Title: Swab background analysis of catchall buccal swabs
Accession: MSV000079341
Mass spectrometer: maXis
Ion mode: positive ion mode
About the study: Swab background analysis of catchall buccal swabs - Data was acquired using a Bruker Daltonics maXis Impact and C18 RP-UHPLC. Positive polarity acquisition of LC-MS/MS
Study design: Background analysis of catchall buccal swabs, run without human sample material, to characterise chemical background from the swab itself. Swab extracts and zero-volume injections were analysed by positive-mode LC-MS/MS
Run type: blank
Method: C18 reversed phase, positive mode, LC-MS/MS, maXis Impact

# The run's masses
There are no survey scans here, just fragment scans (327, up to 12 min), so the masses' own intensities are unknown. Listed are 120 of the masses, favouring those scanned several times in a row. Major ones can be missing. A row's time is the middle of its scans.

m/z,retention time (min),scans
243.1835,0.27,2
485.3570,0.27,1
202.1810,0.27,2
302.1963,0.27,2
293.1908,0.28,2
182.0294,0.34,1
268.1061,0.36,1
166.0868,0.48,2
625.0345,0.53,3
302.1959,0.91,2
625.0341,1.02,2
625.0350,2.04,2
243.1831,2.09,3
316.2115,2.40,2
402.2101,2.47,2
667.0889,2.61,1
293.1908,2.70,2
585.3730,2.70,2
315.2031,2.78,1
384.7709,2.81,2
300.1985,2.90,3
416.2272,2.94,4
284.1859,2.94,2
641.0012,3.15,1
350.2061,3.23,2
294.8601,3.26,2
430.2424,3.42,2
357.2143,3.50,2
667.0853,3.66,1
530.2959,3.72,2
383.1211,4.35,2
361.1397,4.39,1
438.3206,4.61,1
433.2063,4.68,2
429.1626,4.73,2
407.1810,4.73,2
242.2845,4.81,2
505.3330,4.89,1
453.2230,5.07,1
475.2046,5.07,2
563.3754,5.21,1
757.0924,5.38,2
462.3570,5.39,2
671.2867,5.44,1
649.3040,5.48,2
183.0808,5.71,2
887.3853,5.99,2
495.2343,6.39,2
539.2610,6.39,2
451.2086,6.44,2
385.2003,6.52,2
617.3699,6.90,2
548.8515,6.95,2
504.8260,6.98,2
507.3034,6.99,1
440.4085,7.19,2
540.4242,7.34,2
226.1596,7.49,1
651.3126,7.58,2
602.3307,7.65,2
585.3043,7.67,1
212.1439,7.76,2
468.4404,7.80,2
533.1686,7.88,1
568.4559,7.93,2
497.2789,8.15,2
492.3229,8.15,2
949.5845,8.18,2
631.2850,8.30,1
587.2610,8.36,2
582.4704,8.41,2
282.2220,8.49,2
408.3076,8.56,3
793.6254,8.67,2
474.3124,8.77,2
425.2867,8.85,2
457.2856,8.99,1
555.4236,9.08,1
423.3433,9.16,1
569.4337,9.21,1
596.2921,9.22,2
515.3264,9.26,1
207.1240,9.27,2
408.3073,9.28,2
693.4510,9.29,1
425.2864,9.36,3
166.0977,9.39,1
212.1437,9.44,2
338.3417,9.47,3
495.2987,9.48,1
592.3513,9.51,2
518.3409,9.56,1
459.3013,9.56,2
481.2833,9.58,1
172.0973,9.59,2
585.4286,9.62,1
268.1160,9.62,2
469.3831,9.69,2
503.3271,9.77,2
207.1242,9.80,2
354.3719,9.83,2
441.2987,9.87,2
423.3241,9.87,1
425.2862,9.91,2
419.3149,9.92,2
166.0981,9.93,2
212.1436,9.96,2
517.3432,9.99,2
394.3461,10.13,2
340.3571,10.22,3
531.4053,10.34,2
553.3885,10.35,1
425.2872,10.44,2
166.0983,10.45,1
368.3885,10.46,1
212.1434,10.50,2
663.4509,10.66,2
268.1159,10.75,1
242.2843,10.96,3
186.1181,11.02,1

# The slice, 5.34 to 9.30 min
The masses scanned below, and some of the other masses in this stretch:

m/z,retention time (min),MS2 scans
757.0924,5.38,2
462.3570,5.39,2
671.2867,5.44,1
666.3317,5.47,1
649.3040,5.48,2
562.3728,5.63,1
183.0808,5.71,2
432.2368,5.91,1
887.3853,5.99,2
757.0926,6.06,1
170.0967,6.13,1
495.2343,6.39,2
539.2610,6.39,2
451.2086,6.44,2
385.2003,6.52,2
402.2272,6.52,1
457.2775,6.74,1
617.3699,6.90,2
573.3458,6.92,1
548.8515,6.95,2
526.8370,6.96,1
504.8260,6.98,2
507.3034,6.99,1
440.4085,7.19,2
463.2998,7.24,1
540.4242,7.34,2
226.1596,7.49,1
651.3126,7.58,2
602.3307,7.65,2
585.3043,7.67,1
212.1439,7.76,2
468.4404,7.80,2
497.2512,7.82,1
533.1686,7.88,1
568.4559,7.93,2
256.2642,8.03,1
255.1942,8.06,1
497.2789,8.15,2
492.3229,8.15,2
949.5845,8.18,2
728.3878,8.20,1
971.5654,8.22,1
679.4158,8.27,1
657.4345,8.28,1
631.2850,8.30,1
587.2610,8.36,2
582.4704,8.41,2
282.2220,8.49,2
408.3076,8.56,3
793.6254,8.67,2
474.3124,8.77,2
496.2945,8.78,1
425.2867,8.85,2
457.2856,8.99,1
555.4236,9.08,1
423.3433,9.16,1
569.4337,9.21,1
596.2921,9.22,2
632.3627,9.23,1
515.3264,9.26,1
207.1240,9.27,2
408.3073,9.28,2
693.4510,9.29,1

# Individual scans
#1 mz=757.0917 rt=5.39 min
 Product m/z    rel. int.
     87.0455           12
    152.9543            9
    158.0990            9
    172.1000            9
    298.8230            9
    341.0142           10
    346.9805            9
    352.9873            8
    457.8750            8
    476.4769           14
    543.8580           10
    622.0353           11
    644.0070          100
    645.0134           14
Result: Fragments with one fitting formula: 87.0455 C4H7O2+.

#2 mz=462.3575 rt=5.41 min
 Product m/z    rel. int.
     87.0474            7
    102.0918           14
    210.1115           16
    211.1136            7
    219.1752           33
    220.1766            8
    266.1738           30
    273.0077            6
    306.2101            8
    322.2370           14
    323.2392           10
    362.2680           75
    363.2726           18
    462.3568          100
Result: Best ion formula, uncertain: C28H48NO4+.
Structure candidates for C28H47NO4 [M+H]+, most likely first:
CCCCc1cc(CCC(=O)OCCN2C(C)(C)CC(O)CC2(C)C)cc(CCCC)c1O, p=19%
not listed, p=81%
Annotated peaks:
102.0918 = C5H12NO+
210.1115 = C11H16NO3+
219.1752 = C15H23O+
266.1738 = C15H24NO3+
306.2101 = C18H28NO3+
322.2370 = C19H32NO3+
362.2680 = C22H36NO3+
462.3568 = C28H48NO4+ (precursor)

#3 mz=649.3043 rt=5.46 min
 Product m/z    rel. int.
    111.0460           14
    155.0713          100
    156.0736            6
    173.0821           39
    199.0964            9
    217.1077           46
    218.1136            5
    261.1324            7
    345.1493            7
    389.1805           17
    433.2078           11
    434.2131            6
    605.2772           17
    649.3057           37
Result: Best ion formula, uncertain: C30H49O15+.
Structure candidates for C30H48O15 [M+H]+, most likely first:
O=C1CCCCC(=O)OCCOCCOC(=O)CCCCC(=O)OCCOCCOC(=O)CCCCC(=O)OCCOCCO1 (in silico), p=22%
not listed, p=78%
Annotated peaks:
111.0460 = C6H7O2+
155.0713 = C8H11O3+
173.0821 = C8H13O4+
199.0964 = C10H15O4+
217.1077 = C10H17O5+
261.1324 = C12H21O6+
345.1493 = C23H21O3+
389.1805 = C18H29O9+
433.2078 = C20H33O10+
605.2772 = C28H45O14+ (C2H4O lost)
649.3057 = C30H49O15+ (precursor)

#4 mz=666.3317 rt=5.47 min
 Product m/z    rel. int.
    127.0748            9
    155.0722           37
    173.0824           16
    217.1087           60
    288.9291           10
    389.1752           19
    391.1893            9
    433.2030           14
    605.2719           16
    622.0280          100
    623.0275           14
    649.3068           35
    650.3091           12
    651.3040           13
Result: Ion C30H52NO15+, likely [M+NH4]+ of C30H48O15; structure open. Likely class: Carboxylic acids and derivatives. This scan alone may not settle the call.
Structure candidates for C30H48O15 [M+NH4]+, most likely first:
O=C1CCCCC(=O)OCCOCCOC(=O)CCCCC(=O)OCCOCCOC(=O)CCCCC(=O)OCCOCCO1 (in silico), p=17%
not listed, p=83%
Annotated peaks:
127.0748 = C7H11O2+
155.0722 = C8H11O3+
173.0824 = C8H13O4+
217.1087 = C10H17O5+
433.2030 = C20H33O10+
649.3068 = C30H49O15+ (NH3 lost)

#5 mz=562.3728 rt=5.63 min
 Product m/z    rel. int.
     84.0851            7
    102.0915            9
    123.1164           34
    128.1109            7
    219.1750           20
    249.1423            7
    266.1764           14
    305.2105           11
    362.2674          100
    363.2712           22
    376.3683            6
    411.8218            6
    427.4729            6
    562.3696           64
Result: Tentative formulas, best first: C32H52NO7+, score 0.32.

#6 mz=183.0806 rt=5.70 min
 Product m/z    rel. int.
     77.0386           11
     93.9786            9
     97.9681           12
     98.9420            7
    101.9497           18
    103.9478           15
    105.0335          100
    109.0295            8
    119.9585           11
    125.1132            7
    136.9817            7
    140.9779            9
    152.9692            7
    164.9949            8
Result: [M+H]+ of C13H10O; best candidate, uncertain: Benzophenone, O=C(c1ccccc1)c1ccccc1.
Structure candidates for C13H10O [M+H]+, most likely first:
Benzophenone, O=C(c1ccccc1)c1ccccc1, p=58%
not listed, p=42%
Annotated peaks:
77.0386 = C6H5+
105.0335 = C7H5O+ (C6H6 lost)

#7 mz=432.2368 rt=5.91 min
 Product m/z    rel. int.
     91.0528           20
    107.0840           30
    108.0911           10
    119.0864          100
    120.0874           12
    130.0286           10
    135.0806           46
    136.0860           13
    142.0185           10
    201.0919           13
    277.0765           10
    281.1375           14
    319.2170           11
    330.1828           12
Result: Best ion formula, uncertain: C24H34NO6+.
Annotated peaks:
91.0528 = C7H7+
107.0840 = C8H11+
119.0864 = C9H11+
135.0806 = C9H11O+
201.0919 = C13H13O2+
281.1375 = C15H21O5+

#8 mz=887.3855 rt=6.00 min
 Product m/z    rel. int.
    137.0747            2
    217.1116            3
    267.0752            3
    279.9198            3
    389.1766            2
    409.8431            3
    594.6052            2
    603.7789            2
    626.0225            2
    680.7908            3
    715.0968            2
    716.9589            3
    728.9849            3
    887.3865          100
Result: Best ion formula, uncertain: C40H64NaO20+. This ion alone may not settle the call.

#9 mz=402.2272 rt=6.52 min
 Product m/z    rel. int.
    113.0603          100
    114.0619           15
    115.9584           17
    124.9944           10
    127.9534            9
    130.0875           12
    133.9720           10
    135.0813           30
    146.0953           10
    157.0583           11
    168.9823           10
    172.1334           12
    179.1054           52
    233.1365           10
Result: Best ion formula, uncertain: C23H32NO5+.
Structure candidates for C23H28O5 [M+NH4]+, most likely first:
C=C(C)C(=O)OCCOc1ccc(C(C)(C)c2ccc(OCCO)cc2)cc1 (in silico), p=11%
not listed, p=89%
Annotated peaks:
113.0603 = C6H9O2+
135.0813 = C9H11O+
172.1334 = C9H18NO2+
179.1054 = C11H15O2+
233.1365 = C11H21O5+

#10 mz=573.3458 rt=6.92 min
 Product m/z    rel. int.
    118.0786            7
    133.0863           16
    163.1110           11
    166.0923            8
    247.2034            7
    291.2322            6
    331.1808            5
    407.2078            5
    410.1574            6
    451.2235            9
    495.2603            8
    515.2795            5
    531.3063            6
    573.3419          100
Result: Unassigned.

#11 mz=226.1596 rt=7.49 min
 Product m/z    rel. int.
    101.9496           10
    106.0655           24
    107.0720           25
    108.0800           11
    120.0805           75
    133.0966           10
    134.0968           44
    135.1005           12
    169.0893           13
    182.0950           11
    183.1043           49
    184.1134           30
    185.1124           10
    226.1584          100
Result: Ion formula C16H20N+; adduct and structure open.
Annotated peaks:
106.0655 = C7H8N+
108.0800 = C7H10N+
120.0805 = C8H10N+
134.0968 = C9H12N+ (C7H8 lost)
182.0950 = C13H12N+ (C3H8 lost)
184.1134 = C13H14N+ (C3H6 lost)
226.1584 = C16H20N+ (precursor)

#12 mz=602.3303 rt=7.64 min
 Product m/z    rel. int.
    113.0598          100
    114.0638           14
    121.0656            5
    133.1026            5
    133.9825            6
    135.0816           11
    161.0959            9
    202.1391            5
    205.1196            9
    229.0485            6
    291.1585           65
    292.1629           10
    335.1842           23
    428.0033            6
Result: Ion C33H48NO9+, likely [M+NH4]+ of C33H44O9; structure open.
Structure candidates for C33H44O9 [M+NH4]+, most likely first:
C=C(C)C(=O)OCCOCCOCCOc1ccc(C(C)(C)c2ccc(OCCOCCOC(=O)C(=C)C)cc2)cc1, p=38%
not listed, p=62%
Annotated peaks:
113.0598 = C6H9O2+
121.0656 = C8H9O+
133.1026 = C10H13+
135.0816 = C9H11O+
161.0959 = C11H13O+
229.0485 = C13H9O4+
291.1585 = C17H23O4+
335.1842 = C19H27O5+

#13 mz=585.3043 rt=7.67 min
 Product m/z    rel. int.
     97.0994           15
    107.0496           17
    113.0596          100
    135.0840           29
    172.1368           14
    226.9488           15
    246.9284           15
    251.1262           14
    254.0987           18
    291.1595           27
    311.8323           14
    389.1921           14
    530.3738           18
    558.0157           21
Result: Best ion formula, uncertain: C33H45O9+. Some main peaks are unassigned, so the spectrum may be mixed.

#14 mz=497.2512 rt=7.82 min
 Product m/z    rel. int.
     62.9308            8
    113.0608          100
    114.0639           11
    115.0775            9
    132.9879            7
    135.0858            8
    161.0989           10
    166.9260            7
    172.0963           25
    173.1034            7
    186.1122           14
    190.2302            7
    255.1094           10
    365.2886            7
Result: Best ion formula, uncertain: C29H37O7+. This ion alone may not settle the call.
Annotated peaks:
113.0608 = C6H9O2+
365.2886 = C26H37O+

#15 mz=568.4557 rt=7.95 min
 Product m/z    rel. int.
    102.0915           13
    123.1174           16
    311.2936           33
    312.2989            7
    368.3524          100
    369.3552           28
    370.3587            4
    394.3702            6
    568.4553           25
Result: Ion C33H62NO6+, likely [M+H]+ of C33H61NO6; structure open.
Structure candidates for C33H61NO6 [M+H]+, most likely first:
CCCCCCCCCCCCCCCCCC(=O)OCCN1C(C)(C)CC(OC(=O)CCC(=O)O)CC1(C)C (in silico), p=22%
not listed, p=78%
Annotated peaks:
102.0915 = C5H12NO+
123.1174 = C9H15+
311.2936 = C20H39O2+
368.3524 = C23H46NO2+
394.3702 = C25H48NO2+
568.4553 = C33H62NO6+ (precursor)

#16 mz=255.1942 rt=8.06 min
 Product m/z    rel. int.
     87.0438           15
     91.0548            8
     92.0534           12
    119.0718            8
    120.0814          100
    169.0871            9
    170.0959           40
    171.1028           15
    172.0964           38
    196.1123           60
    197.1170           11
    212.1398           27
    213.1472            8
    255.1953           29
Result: Fragments with one fitting formula: 87.0438 C4H7O2+.

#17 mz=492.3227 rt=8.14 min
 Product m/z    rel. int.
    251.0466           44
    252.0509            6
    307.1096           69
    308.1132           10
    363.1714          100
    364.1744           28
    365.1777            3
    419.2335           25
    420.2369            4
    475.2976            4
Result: [M+NH4]+ of C28H43O4P; best candidate, uncertain: bis(2,4-ditert-butylphenyl) hydrogen phosphate, CC(C)(C)c1ccc(OP(=O)(O)Oc2ccc(C(C)(C)C)cc2C(C)(C)C)c(C(C)(C)C)c1. Likely class: Organic phosphoric acids and derivatives.
Structure candidates for C28H43O4P [M+NH4]+, most likely first:
bis(2,4-ditert-butylphenyl) hydrogen phosphate, CC(C)(C)c1ccc(OP(=O)(O)Oc2ccc(C(C)(C)C)cc2C(C)(C)C)c(C(C)(C)C)c1, p=62%
bis(2,6-ditert-butylphenyl) hydrogen phosphate, CC(C)(C)c1cccc(C(C)(C)C)c1OP(=O)(O)Oc1c(C(C)(C)C)cccc1C(C)(C)C, p=4%
bis(3,5-ditert-butylphenyl) hydrogen phosphate, CC(C)(C)c1cc(OP(=O)(O)Oc2cc(C(C)(C)C)cc(C(C)(C)C)c2)cc(C(C)(C)C)c1, p=3%
not listed, p=31%
Annotated peaks:
307.1096 = C16H20O4P+
363.1714 = C20H28O4P+
419.2335 = C24H36O4P+ (C4H11N lost)

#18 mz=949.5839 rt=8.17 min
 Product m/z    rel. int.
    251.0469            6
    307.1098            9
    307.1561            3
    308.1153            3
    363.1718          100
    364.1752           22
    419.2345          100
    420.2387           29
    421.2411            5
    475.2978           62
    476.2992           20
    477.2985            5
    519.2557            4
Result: Comes out with scan 17, and the two masses fit one molecule, C28H43O4P, as [M+NH4]+ there and [2M+H]+ here. The ion is then C56H87O8P2+.

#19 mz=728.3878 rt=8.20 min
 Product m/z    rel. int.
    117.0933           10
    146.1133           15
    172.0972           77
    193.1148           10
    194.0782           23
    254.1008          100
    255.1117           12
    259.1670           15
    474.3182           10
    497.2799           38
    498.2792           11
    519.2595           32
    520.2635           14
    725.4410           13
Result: Level 4: C41H48F3N7O2 | [M+H]+.

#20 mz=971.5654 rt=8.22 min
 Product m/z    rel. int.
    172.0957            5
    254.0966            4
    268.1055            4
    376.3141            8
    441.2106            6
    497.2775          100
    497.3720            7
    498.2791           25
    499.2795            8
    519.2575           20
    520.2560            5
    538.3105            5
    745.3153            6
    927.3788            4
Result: Comes out with scan 17, and the two masses fit one molecule, C28H43O4P, as [M+NH4]+ there and [2M+Na]+ here. The ion is then C56H86NaO8P2+.

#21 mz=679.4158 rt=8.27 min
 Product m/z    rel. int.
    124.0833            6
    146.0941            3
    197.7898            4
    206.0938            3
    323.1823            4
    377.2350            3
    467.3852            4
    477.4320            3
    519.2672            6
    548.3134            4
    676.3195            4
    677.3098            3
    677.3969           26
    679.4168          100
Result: Ion formula C39H60NaO8+; adduct and structure open. This ion alone may not settle the call.

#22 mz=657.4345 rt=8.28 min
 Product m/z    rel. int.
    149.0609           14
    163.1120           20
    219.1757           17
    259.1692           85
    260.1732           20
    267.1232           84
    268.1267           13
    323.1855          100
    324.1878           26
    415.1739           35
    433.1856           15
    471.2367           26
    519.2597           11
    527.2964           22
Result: [M+H]+ of C39H60O8; best candidate, uncertain: CC(C)(C)c1cc(CCC(=O)OCC(CO)(CO)COC(=O)CCc2cc(C(C)(C)C)c(O)c(C(C)(C)C)c2)cc(C(C)(C)C)c1O. Likely class: Benzene and substituted derivatives.
Structure candidates for C39H60O8 [M+H]+, most likely first:
CC(C)(C)c1cc(CCC(=O)OCC(CO)(CO)COC(=O)CCc2cc(C(C)(C)C)c(O)c(C(C)(C)C)c2)cc(C(C)(C)C)c1O, p=62%
CC(C)(C)c1cc(CCC(=O)OCC(C)(COC(=O)CCc2cc(C(C)(C)C)c(O)c(C(C)(C)C)c2)C(O)O)cc(C(C)(C)C)c1O, p=7%
not listed, p=31%
Annotated peaks:
149.0609 = C9H9O2+
163.1120 = C11H15O+
219.1757 = C15H23O+
259.1692 = C17H23O2+
267.1232 = C14H19O5+
323.1855 = C18H27O5+
415.1739 = C23H27O7+
433.1856 = C23H29O8+
471.2367 = C27H35O7+
527.2964 = C31H43O7+

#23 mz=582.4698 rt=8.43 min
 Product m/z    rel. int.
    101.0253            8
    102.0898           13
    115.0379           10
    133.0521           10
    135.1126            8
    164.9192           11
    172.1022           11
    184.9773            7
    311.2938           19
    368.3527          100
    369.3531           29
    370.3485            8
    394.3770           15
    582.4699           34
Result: Unknown.

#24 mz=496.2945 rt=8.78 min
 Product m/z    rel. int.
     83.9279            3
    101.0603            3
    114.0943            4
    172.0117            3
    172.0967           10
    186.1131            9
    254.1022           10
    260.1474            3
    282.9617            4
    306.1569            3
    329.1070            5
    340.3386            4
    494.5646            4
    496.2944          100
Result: Best ion formula, uncertain: C28H44NNaO3P+. This ion alone may not settle the call.

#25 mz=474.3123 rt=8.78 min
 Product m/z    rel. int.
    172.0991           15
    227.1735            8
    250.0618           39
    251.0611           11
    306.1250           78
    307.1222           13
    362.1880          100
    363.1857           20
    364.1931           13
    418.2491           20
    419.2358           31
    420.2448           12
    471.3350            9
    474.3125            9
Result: Best ion formula, uncertain: C28H45NO3P+. Likely class: Benzene and substituted derivatives. This scan alone may not settle the call.
Structure candidates for C28H44NO3P [M+H]+, most likely first:
CC(C)(C)c1ccc(OP(N)(=O)Oc2ccc(C(C)(C)C)cc2C(C)(C)C)c(C(C)(C)C)c1 (in silico), p=11%
not listed, p=89%
Annotated peaks:
250.0618 = C12H13NO3P+
306.1250 = C16H21NO3P+
362.1880 = C20H29NO3P+
418.2491 = C24H37NO3P+ (C4H8 lost)
474.3125 = C28H45NO3P+ (precursor)

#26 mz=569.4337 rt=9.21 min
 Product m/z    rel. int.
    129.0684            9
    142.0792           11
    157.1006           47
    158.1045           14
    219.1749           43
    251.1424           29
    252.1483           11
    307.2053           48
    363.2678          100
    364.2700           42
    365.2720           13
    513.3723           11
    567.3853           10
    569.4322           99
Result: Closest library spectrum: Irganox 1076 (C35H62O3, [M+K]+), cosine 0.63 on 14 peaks; too weak to name it. Mass differences fit C4H8 to 513.3723.

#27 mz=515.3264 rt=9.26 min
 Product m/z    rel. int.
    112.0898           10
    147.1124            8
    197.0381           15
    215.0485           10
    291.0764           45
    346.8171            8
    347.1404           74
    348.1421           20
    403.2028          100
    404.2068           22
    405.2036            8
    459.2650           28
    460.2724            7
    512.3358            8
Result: Ion C31H48O4P+, likely [M+H]+ of C31H47O4P; structure open.
Structure candidates for C31H47O4P [M+H]+, most likely first:
CC(=O)CP(=O)(Oc1ccc(C(C)(C)C)cc1C(C)(C)C)Oc1ccc(C(C)(C)C)cc1C(C)(C)C (in silico), p=6%
CC(C)(C)c1cc2c(c(C(C)(C)C)c1)OP(=O)(O)Oc1c(cc(C(C)(C)C)cc1C(C)(C)C)CCC2, p=6%
not listed, p=88%
Annotated peaks:
291.0764 = C15H16O4P+
347.1404 = C19H24O4P+
403.2028 = C23H32O4P+
459.2650 = C27H40O4P+ (C4H8 lost)

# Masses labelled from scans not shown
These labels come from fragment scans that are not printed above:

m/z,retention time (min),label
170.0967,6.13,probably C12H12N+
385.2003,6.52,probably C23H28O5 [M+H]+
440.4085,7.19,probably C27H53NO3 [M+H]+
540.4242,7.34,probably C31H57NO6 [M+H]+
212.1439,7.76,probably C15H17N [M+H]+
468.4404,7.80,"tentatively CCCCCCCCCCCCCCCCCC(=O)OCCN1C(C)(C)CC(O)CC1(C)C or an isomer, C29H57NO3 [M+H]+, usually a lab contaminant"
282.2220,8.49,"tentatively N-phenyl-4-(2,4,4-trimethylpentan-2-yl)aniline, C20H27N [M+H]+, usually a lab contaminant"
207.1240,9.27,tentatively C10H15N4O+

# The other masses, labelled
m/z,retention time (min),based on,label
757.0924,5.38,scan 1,not assigned
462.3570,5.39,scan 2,tentatively C28H48NO4+
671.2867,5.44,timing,probably [M+Na]+ of the molecule that gives 666.3317 (C30H48O15)
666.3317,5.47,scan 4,probably C30H48O15 [M+NH4]+
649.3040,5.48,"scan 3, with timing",probably [M+H]+ of the molecule that gives 666.3317 (C30H48O15)
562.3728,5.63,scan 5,not assigned
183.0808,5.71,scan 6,"tentatively Benzophenone, C13H10O [M+H]+, usually a lab contaminant"
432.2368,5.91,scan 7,tentatively C24H34NO6+
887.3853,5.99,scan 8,tentatively C40H64NaO20+
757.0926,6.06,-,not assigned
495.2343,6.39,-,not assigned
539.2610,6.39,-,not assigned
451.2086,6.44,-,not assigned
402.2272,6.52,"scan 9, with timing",probably [M+NH4]+ of the molecule that gives 385.2003 (C23H28O5)
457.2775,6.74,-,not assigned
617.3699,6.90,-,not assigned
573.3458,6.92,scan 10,not assigned
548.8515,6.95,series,"probably an ethoxylated polymer, in a series with steps of C2H4O"
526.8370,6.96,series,"probably an ethoxylated polymer, in a series with steps of C2H4O"
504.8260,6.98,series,"probably an ethoxylated polymer, in a series with steps of C2H4O"
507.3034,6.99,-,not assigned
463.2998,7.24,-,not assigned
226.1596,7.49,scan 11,C16H20N+
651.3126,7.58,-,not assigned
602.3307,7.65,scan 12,probably C33H44O9 [M+NH4]+
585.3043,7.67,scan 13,tentatively C33H45O9+ (the spectrum may be mixed)
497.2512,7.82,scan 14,tentatively C29H37O7+
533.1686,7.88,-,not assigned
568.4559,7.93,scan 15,probably C33H61NO6 [M+H]+
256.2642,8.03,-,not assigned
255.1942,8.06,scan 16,not assigned
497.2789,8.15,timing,"probably [M+Na]+ of the molecule that gives 492.3229 (C28H43O4P), usually a lab contaminant"
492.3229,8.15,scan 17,"tentatively bis(2,4-ditert-butylphenyl) hydrogen phosphate, C28H43O4P [M+NH4]+, usually a lab contaminant"
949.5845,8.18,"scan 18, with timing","probably [2M+H]+ of the molecule that gives 492.3229 (C28H43O4P), usually a lab contaminant"
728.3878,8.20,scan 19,probably C41H48F3N7O2 [M+H]+
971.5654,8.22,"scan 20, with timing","probably [2M+Na]+ of the molecule that gives 492.3229 (C28H43O4P), usually a lab contaminant"
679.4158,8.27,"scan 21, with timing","probably [M+Na]+ of the molecule that gives 657.4345 (C39H60O8), usually a lab contaminant"
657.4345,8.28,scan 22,"tentatively CC(C)(C)c1cc(CCC(=O)OCC(CO)(CO)COC(=O)CCc2cc(C(C)(C)C)c(O)c(C(C)(C)C)c2)cc(C(C)(C)C)c1O, C39H60O8 [M+H]+, usually a lab contaminant"
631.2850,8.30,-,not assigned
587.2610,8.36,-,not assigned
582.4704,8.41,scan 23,not assigned
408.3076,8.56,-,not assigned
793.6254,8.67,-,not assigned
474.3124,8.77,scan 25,tentatively C28H45NO3P+
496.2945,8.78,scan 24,tentatively C28H44NNaO3P+
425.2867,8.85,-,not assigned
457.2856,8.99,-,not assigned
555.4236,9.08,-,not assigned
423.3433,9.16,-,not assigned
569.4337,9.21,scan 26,not assigned
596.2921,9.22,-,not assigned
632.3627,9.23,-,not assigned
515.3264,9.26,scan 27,probably C31H47O4P [M+H]+
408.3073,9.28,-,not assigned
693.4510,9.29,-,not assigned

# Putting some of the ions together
- At 5.47 min, 3 masses probably come from one molecule, C30H48O15: 666.3317 [M+NH4]+, 649.3040 [M+H]+ and 671.2867 [M+Na]+.
- At 6.52 min, 2 masses probably come from one molecule, C23H28O5: 385.2003 [M+H]+ and 402.2272 [M+NH4]+.
- At 8.15 min, 4 masses probably come from one molecule, tentatively bis(2,4-ditert-butylphenyl) hydrogen phosphate (C28H43O4P), usually a lab contaminant: 492.3229 [M+NH4]+, 497.2789 [M+Na]+, 949.5845 [2M+H]+ and 971.5654 [2M+Na]+.
- At 8.28 min, 2 masses probably come from one molecule, tentatively CC(C)(C)c1cc(CCC(=O)OCC(CO)(CO)COC(=O)CCc2cc(C(C)(C)C)c(O)c(C(C)(C)C)c2)cc(C(C)(C)C)c1O (C39H60O8), usually a lab contaminant: 657.4345 [M+H]+ and 679.4158 [M+Na]+.